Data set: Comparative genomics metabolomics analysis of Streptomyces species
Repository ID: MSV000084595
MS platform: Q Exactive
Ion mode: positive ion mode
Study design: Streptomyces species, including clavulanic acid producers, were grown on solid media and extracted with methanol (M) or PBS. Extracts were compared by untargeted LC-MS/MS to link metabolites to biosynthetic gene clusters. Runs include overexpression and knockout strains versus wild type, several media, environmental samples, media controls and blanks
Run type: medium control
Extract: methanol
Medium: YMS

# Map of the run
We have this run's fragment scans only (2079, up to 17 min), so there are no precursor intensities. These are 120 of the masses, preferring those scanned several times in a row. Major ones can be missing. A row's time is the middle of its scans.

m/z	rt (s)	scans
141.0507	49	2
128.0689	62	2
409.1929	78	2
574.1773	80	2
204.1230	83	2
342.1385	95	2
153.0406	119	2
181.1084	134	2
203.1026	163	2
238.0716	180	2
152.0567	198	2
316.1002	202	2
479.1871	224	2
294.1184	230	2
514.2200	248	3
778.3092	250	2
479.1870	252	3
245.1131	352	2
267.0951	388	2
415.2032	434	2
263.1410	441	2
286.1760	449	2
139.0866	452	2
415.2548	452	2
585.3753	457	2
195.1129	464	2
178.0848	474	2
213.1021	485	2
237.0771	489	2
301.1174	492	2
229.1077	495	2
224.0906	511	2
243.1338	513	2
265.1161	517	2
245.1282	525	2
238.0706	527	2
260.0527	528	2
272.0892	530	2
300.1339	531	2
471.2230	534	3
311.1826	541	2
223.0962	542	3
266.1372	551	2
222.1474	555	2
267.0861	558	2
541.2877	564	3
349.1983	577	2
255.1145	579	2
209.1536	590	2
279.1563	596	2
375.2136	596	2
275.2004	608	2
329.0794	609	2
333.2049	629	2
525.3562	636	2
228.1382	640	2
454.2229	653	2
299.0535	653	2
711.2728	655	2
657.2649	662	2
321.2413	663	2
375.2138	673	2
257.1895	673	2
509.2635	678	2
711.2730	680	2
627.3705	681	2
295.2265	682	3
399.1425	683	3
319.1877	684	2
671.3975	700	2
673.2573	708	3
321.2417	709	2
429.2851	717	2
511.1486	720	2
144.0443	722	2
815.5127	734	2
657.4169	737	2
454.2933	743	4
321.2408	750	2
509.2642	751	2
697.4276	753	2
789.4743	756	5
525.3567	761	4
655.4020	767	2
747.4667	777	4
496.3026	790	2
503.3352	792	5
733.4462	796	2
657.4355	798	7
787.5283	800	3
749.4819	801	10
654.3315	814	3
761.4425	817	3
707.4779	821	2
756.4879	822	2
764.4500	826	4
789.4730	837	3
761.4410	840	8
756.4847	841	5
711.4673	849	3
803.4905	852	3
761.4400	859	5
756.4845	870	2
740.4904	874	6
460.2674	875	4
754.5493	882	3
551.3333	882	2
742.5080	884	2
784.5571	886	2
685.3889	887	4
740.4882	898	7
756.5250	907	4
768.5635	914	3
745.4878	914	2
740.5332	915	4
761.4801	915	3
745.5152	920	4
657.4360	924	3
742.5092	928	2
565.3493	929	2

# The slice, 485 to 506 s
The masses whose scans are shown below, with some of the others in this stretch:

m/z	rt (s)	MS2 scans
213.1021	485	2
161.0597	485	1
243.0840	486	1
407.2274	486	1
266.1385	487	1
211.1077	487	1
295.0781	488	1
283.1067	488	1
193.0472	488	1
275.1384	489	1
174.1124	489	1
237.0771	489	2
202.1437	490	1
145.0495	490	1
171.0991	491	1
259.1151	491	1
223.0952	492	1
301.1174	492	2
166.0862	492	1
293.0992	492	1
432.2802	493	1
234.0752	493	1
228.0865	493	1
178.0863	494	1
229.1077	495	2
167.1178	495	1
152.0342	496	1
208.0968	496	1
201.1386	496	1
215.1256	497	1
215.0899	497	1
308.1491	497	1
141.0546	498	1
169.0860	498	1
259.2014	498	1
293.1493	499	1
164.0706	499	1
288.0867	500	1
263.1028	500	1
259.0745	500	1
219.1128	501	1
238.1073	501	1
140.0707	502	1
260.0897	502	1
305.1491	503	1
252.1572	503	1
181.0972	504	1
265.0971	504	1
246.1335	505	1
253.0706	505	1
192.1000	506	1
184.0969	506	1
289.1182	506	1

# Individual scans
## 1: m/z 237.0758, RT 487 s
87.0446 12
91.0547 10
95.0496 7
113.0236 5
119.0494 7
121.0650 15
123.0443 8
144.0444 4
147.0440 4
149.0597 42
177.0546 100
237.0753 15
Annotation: The ion is C12H13O5+.
Peak assignments:
87.0446 C4H7O2+ (C8H6O3 lost)
91.0547 C7H7+ (C5H6O5 lost)
95.0496 C6H7O+ (C6H6O4 lost)
113.0236 C5H5O3+ (C7H8O2 lost)
119.0494 C8H7O+ (C4H6O4 lost)
121.0650 C8H9O+ (C4H4O4 lost)
123.0443 C7H7O2+ (C5H6O3 lost)
147.0440 C9H7O2+ (C3H6O3 lost)
149.0597 C9H9O2+ (C3H4O3 lost)
177.0546 C10H9O3+ (C2H4O2 lost)
237.0753 precursor

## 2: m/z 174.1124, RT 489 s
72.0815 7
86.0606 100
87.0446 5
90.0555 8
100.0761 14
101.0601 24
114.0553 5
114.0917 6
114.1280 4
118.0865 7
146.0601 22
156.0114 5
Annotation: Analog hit: Val-C5:0 | CCCCC(=O)NC(C(=O)O)C(C)C | [M+H]+ | delta -28.0313 | -C2H4. 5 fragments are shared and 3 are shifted. Formula C8H15NO3, [M+H]+. The scaffold is a hypothesis.
Peak assignments:
86.0606 C4H8NO+ (C4H8O2 lost)
90.0555 C3H8NO2+ (C5H8O lost)
100.0761 C5H10NO+ (C3H6O2 lost)
101.0601 C5H9O2+ (C3H7NO lost)
114.0917 C6H12NO+ (C2H4O2 lost)
118.0865 C5H12NO2+ (C3H4O lost)

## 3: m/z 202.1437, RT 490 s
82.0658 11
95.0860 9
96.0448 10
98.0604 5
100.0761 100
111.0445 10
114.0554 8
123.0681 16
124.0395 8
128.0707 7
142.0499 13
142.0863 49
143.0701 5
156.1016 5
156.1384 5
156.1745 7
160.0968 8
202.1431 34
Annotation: Ion C10H20NO3+, likely [M+H]+ of C10H19NO3; structure open.
Peak assignments:
82.0658 C5H8N+ (C5H12O3 lost)
95.0860 C7H11+ (C3H9NO3 lost)
96.0448 C5H6NO+
98.0604 C5H8NO+ (C5H12O2 lost)
100.0761 C5H10NO+ (C5H10O2 lost)
111.0445 C6H7O2+
114.0554 C5H8NO2+ (C5H12O lost)
123.0681 C7H9NO+•
128.0707 C6H10NO2+ (C4H10O lost)
142.0863 C7H12NO2+ (C3H8O lost)
143.0701 C7H11O3+ (C3H9N lost)
156.1016 C8H14NO2+ (C2H6O lost)
156.1384 C9H18NO+ (CH2O2 lost)
160.0968 C7H14NO3+ (C3H6 lost)
202.1431 precursor

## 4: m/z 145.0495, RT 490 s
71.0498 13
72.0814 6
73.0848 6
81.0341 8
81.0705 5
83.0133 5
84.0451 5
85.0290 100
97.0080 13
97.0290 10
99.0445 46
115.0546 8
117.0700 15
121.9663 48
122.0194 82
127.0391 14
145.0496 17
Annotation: The ion is C6H9O4+.
Peak assignments:
71.0498 C4H7O+ (C2H2O3 lost)
81.0341 C5H5O+ (CH2O2 + H2O lost)
83.0133 C4H3O2+ (C2H6O2 lost)
85.0290 C4H5O2+ (C2H4O2 lost)
97.0290 C5H5O2+ (CH4O2 lost)
99.0445 C5H7O2+ (CH2O2 lost)
127.0391 C6H7O3+ (H2O lost)
145.0496 precursor

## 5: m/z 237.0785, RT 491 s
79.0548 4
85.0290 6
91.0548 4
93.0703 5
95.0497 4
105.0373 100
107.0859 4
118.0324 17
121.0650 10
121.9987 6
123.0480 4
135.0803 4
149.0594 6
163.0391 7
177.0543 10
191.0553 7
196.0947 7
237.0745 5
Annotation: Losses from the precursor: C5H8O4 to 105.0373. By mass alone: 121.0650 C8H9O+, 93.0703 C7H9+, 85.0290 C4H5O2+. Formula candidates: C9H17O5S+ 0.26. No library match.

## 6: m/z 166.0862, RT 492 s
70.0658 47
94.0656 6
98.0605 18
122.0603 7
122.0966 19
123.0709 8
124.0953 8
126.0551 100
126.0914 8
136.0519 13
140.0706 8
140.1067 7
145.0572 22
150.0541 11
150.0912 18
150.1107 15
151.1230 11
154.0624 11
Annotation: The ion is C9H12NO2+.
Peak assignments:
70.0658 C4H8N+ (C5H4O2 lost)
94.0656 C6H8N+ (C3H4O2 lost)
98.0605 C5H8NO+ (C4H4O lost)
122.0603 C7H8NO+ (C2H4O lost)
122.0966 C8H12N+ (CO2 lost)
126.0551 C6H8NO2+ (C3H4 lost)
136.0519 C8H8O2+•
140.0706 C7H10NO2+ (C2H2 lost)

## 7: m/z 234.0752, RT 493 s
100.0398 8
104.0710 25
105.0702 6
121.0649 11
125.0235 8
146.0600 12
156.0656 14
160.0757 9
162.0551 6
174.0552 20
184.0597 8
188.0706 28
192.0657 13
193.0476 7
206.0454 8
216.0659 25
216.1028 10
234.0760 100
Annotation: The ion is C12H12NO4+.
Peak assignments:
100.0398 C4H6NO2+ (C8H6O2 lost)
105.0702 C8H9+ (C4H3NO4 lost)
121.0649 C8H9O+ (C4H3NO3 lost)
125.0235 C6H5O3+ (C6H7NO lost)
146.0600 C9H8NO+ (C3H4O3 lost)
160.0757 C10H10NO+ (C2H2O3 lost)
162.0551 C9H8NO2+ (C3H4O2 lost)
174.0552 C10H8NO2+ (C2H4O2 lost)
184.0597 C8H10NO4+ (C4H2 lost)
188.0706 C11H10NO2+ (CH2O2 lost)
192.0657 C10H10NO3+ (C2H2O lost)
206.0454 C10H8NO4+ (C2H4 lost)
216.0659 C12H10NO3+ (H2O lost)
234.0760 precursor

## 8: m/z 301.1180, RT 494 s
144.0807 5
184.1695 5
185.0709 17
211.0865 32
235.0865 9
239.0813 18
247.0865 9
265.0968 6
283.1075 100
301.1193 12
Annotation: [M+H]+ of C16H16N2O4; best candidate, uncertain: 3,4,5-trihydroxy-1-(9H-pyrido[3,4-b]indol-1-yl)pentan-1-one, O=C(CC(O)C(O)CO)c1nccc2c1[nH]c1ccccc12. Likely class: Harmala alkaloids.
Ranked candidates for C16H16N2O4 [M+H]+:
3,4,5-trihydroxy-1-(9H-pyrido[3,4-b]indol-1-yl)pentan-1-one, O=C(CC(O)C(O)CO)c1nccc2c1[nH]c1ccccc12 (63%)
3,4,5-trihydroxy-2-(9H-pyrido[3,4-b]indol-1-yl)pentanal, O=CC(c1nccc2c1[nH]c1ccccc12)C(O)C(O)CO (3%)
not listed (34%)
Peak assignments:
144.0807 C10H10N+ (C6H7NO4 lost)
185.0709 C11H9N2O+ (C5H8O3 lost)
211.0865 C13H11N2O+ (C3H6O3 lost)
235.0865 C15H11N2O+
239.0813 C14H11N2O2+ (C2H6O2 lost)
247.0865 C16H11N2O+ (3 H2O lost)
265.0968 C16H13N2O2+ (2 H2O lost)
283.1075 C16H15N2O3+ (H2O lost)
301.1193 precursor

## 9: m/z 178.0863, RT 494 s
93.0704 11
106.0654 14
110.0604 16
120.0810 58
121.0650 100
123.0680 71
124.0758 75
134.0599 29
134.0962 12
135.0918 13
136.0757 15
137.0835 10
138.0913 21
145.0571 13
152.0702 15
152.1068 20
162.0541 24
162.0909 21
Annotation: The ion is C10H12NO2+.
Peak assignments:
93.0704 C7H9+ (C3H3NO2 lost)
106.0654 C7H8N+ (C3H4O2 lost)
110.0604 C6H8NO+ (C4H4O lost)
120.0810 C8H10N+ (C2H2O2 lost)
121.0650 C8H9O+ (C2H3NO lost)
123.0680 C7H9NO+•
124.0758 C7H10NO+ (C3H2O lost)
134.0599 C8H8NO+ (C2H4O lost)
134.0962 C9H12N+ (CO2 lost)
136.0757 C8H10NO+ (C2H2O lost)
137.0835 C8H11NO+•
152.0702 C8H10NO2+ (C2H2 lost)

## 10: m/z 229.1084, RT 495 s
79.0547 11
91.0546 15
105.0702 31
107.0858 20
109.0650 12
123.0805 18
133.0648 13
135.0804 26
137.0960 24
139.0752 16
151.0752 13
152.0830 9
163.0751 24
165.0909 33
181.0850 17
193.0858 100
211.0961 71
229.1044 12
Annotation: By mass alone: 137.0960 C9H13O+, 135.0804 C9H11O+, 123.0805 C8H11O+, 109.0650 C7H9O+, 107.0858 C8H11+, 105.0702 C8H9+, 91.0546 C7H7+, 79.0547 C6H7+. Formula: undetermined. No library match.

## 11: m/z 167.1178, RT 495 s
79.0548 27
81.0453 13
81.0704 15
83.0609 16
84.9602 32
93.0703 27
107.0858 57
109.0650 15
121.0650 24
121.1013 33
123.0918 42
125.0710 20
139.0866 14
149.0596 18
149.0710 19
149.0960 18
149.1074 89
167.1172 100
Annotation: The ion is C9H15N2O+.
Peak assignments:
79.0548 C6H7+ (C3H8N2O lost)
81.0453 C4H5N2+ (C5H10O lost)
81.0704 C6H9+ (C3H6N2O lost)
83.0609 C4H7N2+ (C5H8O lost)
93.0703 C7H9+ (C2H6N2O lost)
107.0858 C8H11+ (CH4N2O lost)
109.0650 C7H9O+ (C2H6N2 lost)
121.0650 C8H9O+ (CH6N2 lost)
123.0918 C7H11N2+ (C2H4O lost)
125.0710 C6H9N2O+ (C3H6 lost)
139.0866 C7H11N2O+ (C2H4 lost)
149.1074 C9H13N2+ (H2O lost)
167.1172 precursor

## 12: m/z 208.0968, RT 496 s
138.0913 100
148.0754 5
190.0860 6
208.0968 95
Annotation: Ion C11H14NO3+, likely [M+H]+ of C11H13NO3; structure open.
Peak assignments:
138.0913 C8H12NO+ (C3H2O2 lost)
148.0754 C9H10NO+ (C2H4O2 lost)
190.0860 C11H12NO2+ (H2O lost)
208.0968 precursor

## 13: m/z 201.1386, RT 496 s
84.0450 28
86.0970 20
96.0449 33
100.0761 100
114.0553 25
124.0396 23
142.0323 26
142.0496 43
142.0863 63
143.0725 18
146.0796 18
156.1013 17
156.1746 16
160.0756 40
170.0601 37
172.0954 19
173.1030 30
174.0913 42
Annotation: Best ion formula, uncertain: C13H17N2+. This spectrum alone may not be enough to confirm it. Much of the strong signal is not assigned to this ion.

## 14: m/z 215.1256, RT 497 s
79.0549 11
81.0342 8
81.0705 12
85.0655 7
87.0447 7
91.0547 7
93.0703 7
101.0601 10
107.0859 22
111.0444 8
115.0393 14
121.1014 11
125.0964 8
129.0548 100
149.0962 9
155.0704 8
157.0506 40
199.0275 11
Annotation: By mass alone: 155.0704 C8H11O3+. Formula: undetermined. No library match.

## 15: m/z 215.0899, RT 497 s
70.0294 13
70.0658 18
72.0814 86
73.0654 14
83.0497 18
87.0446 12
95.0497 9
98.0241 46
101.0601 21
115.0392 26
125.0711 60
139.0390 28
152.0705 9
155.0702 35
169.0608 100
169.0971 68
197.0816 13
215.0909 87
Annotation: Losses from the precursor: C2H4O2 to 155.0702. By mass alone: 169.0971 C8H13N2O2+, 169.0608 C7H9N2O3+, 155.0702 C8H11O3+, 152.0705 C8H10NO2+, 139.0390 C7H7O3+, 125.0711 C6H9N2O+, 115.0392 C5H7O3+, 101.0601 C5H9O2+, 87.0446 C4H7O2+. Formula: undetermined. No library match.

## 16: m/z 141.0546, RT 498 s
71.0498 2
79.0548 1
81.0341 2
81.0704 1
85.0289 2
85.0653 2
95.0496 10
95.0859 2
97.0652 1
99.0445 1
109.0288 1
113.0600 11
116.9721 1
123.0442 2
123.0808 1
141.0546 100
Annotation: The ion is C7H9O3+.
Peak assignments:
71.0498 C4H7O+ (C3H2O2 lost)
79.0548 C6H7+ (CH2O3 lost)
81.0341 C5H5O+ (C2H4O2 lost)
85.0289 C4H5O2+ (C3H4O lost)
85.0653 C5H9O+ (C2O2 lost)
95.0496 C6H7O+ (CH2O2 lost)
97.0652 C6H9O+ (CO2 lost)
99.0445 C5H7O2+ (C2H2O lost)
109.0288 C6H5O2+ (CH4O lost)
113.0600 C6H9O2+ (CO lost)
123.0442 C7H7O2+ (H2O lost)
141.0546 precursor

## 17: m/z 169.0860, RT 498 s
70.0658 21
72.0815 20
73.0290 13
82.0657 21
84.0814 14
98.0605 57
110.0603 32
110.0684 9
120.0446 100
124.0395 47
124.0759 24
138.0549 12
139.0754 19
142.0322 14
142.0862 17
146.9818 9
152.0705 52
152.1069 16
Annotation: Losses from the precursor: CH2O to 139.0754. By mass alone: 138.0549 C7H8NO2+, 124.0759 C7H10NO+, 124.0395 C6H6NO2+, 110.0603 C6H8NO+, 98.0605 C5H8NO+, 73.0290 C3H5O2+. Formula: undetermined. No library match.

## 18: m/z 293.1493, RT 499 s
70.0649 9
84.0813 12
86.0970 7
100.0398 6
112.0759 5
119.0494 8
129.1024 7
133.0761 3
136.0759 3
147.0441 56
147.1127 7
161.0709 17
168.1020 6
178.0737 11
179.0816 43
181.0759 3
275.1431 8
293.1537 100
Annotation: Formula candidates: C15H21N2O4+ 0.72. The first would be C15H20N2O4 as [M+H]+. If C15H21N2O4+: fragments: 181.0759 C12H9N2+, 179.0816 C9H11N2O2+, 168.1020 C9H14NO2+, 161.0709 C9H9N2O+, 147.1127 C6H15N2O2+, 147.0441 C9H7O2+, 136.0759 C8H10NO+, 133.0761 C8H9N2+, 129.1024 C6H13N2O+, 119.0494 C8H7O+, 112.0759 C6H10NO+, 100.0398 C4H6NO2+, 86.0970 C5H12N+, 84.0813 C5H10N+, 70.0649 C4H8N+. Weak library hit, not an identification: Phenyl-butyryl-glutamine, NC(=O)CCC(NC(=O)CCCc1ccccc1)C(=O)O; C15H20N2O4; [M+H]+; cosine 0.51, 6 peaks.

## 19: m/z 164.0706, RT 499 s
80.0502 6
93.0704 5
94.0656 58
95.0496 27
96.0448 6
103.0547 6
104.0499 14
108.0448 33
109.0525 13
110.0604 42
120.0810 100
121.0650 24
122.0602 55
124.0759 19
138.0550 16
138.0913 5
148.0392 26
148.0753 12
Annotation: The ion is C9H10NO2+.
Peak assignments:
80.0502 C5H6N+ (C4H4O2 lost)
93.0704 C7H9+ (C2HNO2 lost)
94.0656 C6H8N+ (C3H2O2 lost)
95.0496 C6H7O+ (C3H3NO lost)
96.0448 C5H6NO+ (C4H4O lost)
103.0547 C8H7+ (CH3NO2 lost)
104.0499 C7H6N+ (C2H4O2 lost)
108.0448 C6H6NO+ (C3H4O lost)
109.0525 C6H7NO+•
110.0604 C6H8NO+ (C3H2O lost)
120.0810 C8H10N+ (CO2 lost)
121.0650 C8H9O+ (HNCO lost)
122.0602 C7H8NO+ (C2H2O lost)
138.0550 C7H8NO2+ (C2H2 lost)
148.0392 C8H6NO2+ (CH4 lost)

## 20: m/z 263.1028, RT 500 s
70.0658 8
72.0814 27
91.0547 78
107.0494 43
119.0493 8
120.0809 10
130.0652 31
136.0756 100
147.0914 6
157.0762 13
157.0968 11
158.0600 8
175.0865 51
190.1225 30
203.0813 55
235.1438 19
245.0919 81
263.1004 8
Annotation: Ion C13H15N2O4+, likely [M+H]+ of C13H14N2O4; structure open.
Ranked candidates for C13H14N2O4 [M+H]+:
O=C(O)CC1NC(=O)C(Cc2ccccc2)NC1=O (20%)
not listed (80%)
Peak assignments:
70.0658 C4H8N+ (C9H7NO4 lost)
72.0814 C4H10N+ (C9H5NO4 lost)
91.0547 C7H7+ (C6H8N2O4 lost)
107.0494 C7H7O+ (C6H8N2O3 lost)
119.0493 C8H7O+ (C5H8N2O3 lost)
120.0809 C8H10N+ (C5H5NO4 lost)
130.0652 C9H8N+ (C4H7NO4 lost)
136.0756 C8H10NO+ (C5H5NO3 lost)
147.0914 C9H11N2+ (C4H4O4 lost)
157.0762 C10H9N2+ (C3H6O4 lost)
158.0600 C10H8NO+ (C3H7NO3 lost)
175.0865 C10H11N2O+ (C3H4O3 lost)
203.0813 C11H11N2O2+ (C2H4O2 lost)
245.0919 C13H13N2O3+ (H2O lost)
263.1004 precursor

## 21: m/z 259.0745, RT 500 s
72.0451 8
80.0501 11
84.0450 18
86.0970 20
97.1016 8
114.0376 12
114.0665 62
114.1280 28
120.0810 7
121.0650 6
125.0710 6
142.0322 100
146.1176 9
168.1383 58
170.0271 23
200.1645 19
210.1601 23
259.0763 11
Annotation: The ion is C10H15N2O4S+. A better scan would help confirm this.

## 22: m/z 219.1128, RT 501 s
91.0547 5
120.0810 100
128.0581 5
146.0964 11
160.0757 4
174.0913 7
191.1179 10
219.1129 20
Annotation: The ion is C12H15N2O2+. Likely class: Carboxylic acids and derivatives.
Peak assignments:
91.0547 C7H7+ (C5H8N2O2 lost)
120.0810 C8H10N+ (C4H5NO2 lost)
146.0964 C10H12N+ (C2H3NO2 lost)
160.0757 C10H10NO+ (C2H5NO lost)
174.0913 C11H12NO+ (CH3NO lost)
191.1179 C11H15N2O+ (CO lost)
219.1129 precursor

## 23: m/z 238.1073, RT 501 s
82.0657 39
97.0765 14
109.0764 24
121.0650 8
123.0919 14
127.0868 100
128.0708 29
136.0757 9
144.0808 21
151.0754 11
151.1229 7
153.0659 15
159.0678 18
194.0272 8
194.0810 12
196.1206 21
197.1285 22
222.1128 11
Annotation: Best ion formula, uncertain: C12H16NO4+. This ion alone may not settle the call. Much of the strong signal is not assigned to this ion.

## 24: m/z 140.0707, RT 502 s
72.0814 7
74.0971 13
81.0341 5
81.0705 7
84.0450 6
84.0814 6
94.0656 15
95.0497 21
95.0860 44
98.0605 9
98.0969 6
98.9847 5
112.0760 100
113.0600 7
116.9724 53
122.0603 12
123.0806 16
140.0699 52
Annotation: The ion is C7H10NO2+.
Peak assignments:
81.0341 C5H5O+ (C2H5NO lost)
81.0705 C6H9+ (CHNO2 lost)
84.0450 C4H6NO+ (C3H4O lost)
84.0814 C5H10N+ (C2O2 lost)
94.0656 C6H8N+ (CH2O2 lost)
95.0497 C6H7O+ (CH3NO lost)
98.0605 C5H8NO+ (C2H2O lost)
112.0760 C6H10NO+ (CO lost)
113.0600 C6H9O2+ (HCN lost)
122.0603 C7H8NO+ (H2O lost)
140.0699 precursor

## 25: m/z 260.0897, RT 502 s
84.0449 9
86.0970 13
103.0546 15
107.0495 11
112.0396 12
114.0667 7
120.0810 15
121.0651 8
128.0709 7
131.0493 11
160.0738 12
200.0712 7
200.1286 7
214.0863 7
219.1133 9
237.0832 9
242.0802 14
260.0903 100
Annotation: Ion C12H15NNaO4+, likely [M+Na]+ of C12H15NO4; structure open. A better scan would help confirm this.
Peak assignments:
84.0449 C4H6NO+ (C8H9NaO3 lost)
86.0970 C5H12N+ (C7H3NaO4 lost)
103.0546 C8H7+ (C4H8NNaO4 lost)
107.0495 C7H7O+ (C5H8NNaO3 lost)
112.0396 C5H6NO2+ (C7H9NaO2 lost)
120.0810 C8H10N+ (C4H5NaO4 lost)
121.0651 C8H9O+ (C4H6NNaO3 lost)
128.0709 C6H10NO2+ (C6H5NaO2 lost)
131.0493 C9H7O+ (C3H8NNaO3 lost)
160.0738 C8H11NNaO+ (C4H4O3 lost)
200.0712 C12H10NO2+
260.0903 precursor

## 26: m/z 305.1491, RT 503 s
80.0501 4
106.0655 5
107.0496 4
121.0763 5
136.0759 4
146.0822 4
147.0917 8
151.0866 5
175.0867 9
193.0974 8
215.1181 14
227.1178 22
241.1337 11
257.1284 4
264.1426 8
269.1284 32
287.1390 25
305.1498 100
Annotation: Best ion formula, uncertain: C16H21N2O4+. A better scan would help confirm this.
Ranked candidates for C16H20N2O4 [M+H]+:
OCC1C(O)C(O)C(O)c2nc(CCc3ccccc3)cn21 (11%)
not listed (89%)
Peak assignments:
80.0501 C5H6N+
106.0655 C7H8N+ (C9H13NO4 lost)
107.0496 C7H7O+ (C9H14N2O3 lost)
121.0763 C7H9N2+ (C9H12O4 lost)
136.0759 C8H10NO+ (C8H11NO3 lost)
146.0822 C6H12NO3+ (C10H9NO lost)
147.0917 C9H11N2+ (C7H10O4 lost)
151.0866 C8H11N2O+ (C8H10O3 lost)
175.0867 C10H11N2O+ (C6H10O3 lost)
193.0974 C10H13N2O2+ (C6H8O2 lost)
215.1181 C13H15N2O+ (C3H6O3 lost)
227.1178 C14H15N2O+ (C2H6O3 lost)
241.1337 C15H17N2O+ (CH2O2 + H2O lost)
257.1284 C15H17N2O2+ (CH4O2 lost)
269.1284 C16H17N2O2+ (2 H2O lost)
287.1390 C16H19N2O3+ (H2O lost)
305.1498 precursor

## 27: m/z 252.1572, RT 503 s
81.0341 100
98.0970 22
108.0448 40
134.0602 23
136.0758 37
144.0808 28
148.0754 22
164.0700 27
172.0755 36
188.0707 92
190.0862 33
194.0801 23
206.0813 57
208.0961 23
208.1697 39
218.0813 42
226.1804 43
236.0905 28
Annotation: By mass alone: 148.0754 C9H10NO+, 98.0970 C6H12N+. Formula: undetermined. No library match.

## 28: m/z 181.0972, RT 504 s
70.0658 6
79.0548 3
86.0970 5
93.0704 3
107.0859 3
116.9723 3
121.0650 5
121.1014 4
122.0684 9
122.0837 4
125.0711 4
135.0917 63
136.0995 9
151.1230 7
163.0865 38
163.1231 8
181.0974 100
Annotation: The ion is C9H13N2O2+.
Peak assignments:
70.0658 C4H8N+ (C5H5NO2 lost)
79.0548 C6H7+ (C3H6N2O2 lost)
93.0704 C7H9+ (C2H4N2O2 lost)
107.0859 C8H11+ (CH2N2O2 lost)
121.0650 C8H9O+ (CH4N2O lost)
125.0711 C6H9N2O+ (C3H4O lost)
135.0917 C8H11N2+ (CH2O2 lost)
136.0995 C8H12N2+•
163.0865 C9H11N2O+ (H2O lost)
181.0974 precursor

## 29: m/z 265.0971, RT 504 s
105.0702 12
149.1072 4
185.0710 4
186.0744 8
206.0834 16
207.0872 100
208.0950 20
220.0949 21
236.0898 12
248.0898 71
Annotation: The ion is C16H13N2O2+. A better scan would help confirm this. Much of the strong signal is not assigned to this ion.

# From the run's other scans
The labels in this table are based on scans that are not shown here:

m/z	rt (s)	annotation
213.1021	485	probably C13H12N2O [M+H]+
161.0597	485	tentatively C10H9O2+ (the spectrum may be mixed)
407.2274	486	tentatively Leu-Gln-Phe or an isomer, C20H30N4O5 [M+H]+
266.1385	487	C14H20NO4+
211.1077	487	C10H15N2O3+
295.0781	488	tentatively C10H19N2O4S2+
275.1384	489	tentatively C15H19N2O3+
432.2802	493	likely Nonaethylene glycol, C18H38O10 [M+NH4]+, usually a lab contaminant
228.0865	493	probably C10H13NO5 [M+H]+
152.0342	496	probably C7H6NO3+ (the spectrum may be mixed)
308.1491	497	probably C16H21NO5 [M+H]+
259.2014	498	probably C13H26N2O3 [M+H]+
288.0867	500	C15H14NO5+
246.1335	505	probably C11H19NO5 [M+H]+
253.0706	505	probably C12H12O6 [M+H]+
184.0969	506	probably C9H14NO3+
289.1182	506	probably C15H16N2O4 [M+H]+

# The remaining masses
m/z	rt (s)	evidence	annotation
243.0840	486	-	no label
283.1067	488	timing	probably [M+H-H2O]+ of the molecule that gives 301.1174 (C16H16N2O4)
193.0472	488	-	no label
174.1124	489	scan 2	probably C8H15NO3 [M+H]+
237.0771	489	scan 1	C12H13O5+
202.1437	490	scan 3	probably C10H19NO3 [M+H]+
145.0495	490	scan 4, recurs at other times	C6H9O4+ (perhaps background, or a peak's tail)
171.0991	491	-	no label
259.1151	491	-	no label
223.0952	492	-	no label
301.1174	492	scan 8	tentatively 3,4,5-trihydroxy-1-(9H-pyrido[3,4-b]indol-1-yl)pentan-1-one, C16H16N2O4 [M+H]+
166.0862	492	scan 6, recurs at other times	C9H12NO2+ (perhaps background, or a peak's tail)
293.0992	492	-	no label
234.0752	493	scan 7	C12H12NO4+
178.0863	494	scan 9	C10H12NO2+
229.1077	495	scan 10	no label
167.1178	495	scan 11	C9H15N2O+
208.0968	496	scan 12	probably C11H13NO3 [M+H]+
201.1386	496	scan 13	tentatively C13H17N2+ (the spectrum may be mixed)
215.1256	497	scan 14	no label
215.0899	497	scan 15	no label
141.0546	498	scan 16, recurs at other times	C7H9O3+ (perhaps background, or a peak's tail)
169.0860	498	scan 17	no label
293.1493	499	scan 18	no label
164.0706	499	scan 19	C9H10NO2+
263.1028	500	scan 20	probably C13H14N2O4 [M+H]+
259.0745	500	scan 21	probably C10H15N2O4S+
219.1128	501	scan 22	C12H15N2O2+
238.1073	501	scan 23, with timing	probably [M+H]+ of the molecule that gives 260.0897 (C12H15NO4)
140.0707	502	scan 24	C7H10NO2+
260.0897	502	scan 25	probably C12H15NO4 [M+Na]+
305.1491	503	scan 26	tentatively C16H21N2O4+
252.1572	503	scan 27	no label
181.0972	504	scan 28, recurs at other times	C9H13N2O2+ (perhaps background, or a peak's tail)
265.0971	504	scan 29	probably C16H13N2O2+ (the spectrum may be mixed)
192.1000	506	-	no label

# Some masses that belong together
- At 492 s, 2 masses probably come from one molecule, tentatively 3,4,5-trihydroxy-1-(9H-pyrido[3,4-b]indol-1-yl)pentan-1-one (C16H16N2O4): 301.1174 [M+H]+ and 283.1067 [M+H-H2O]+.
- At 502 s, 2 masses probably come from one molecule, C12H15NO4: 260.0897 [M+Na]+ and 238.1073 [M+H]+.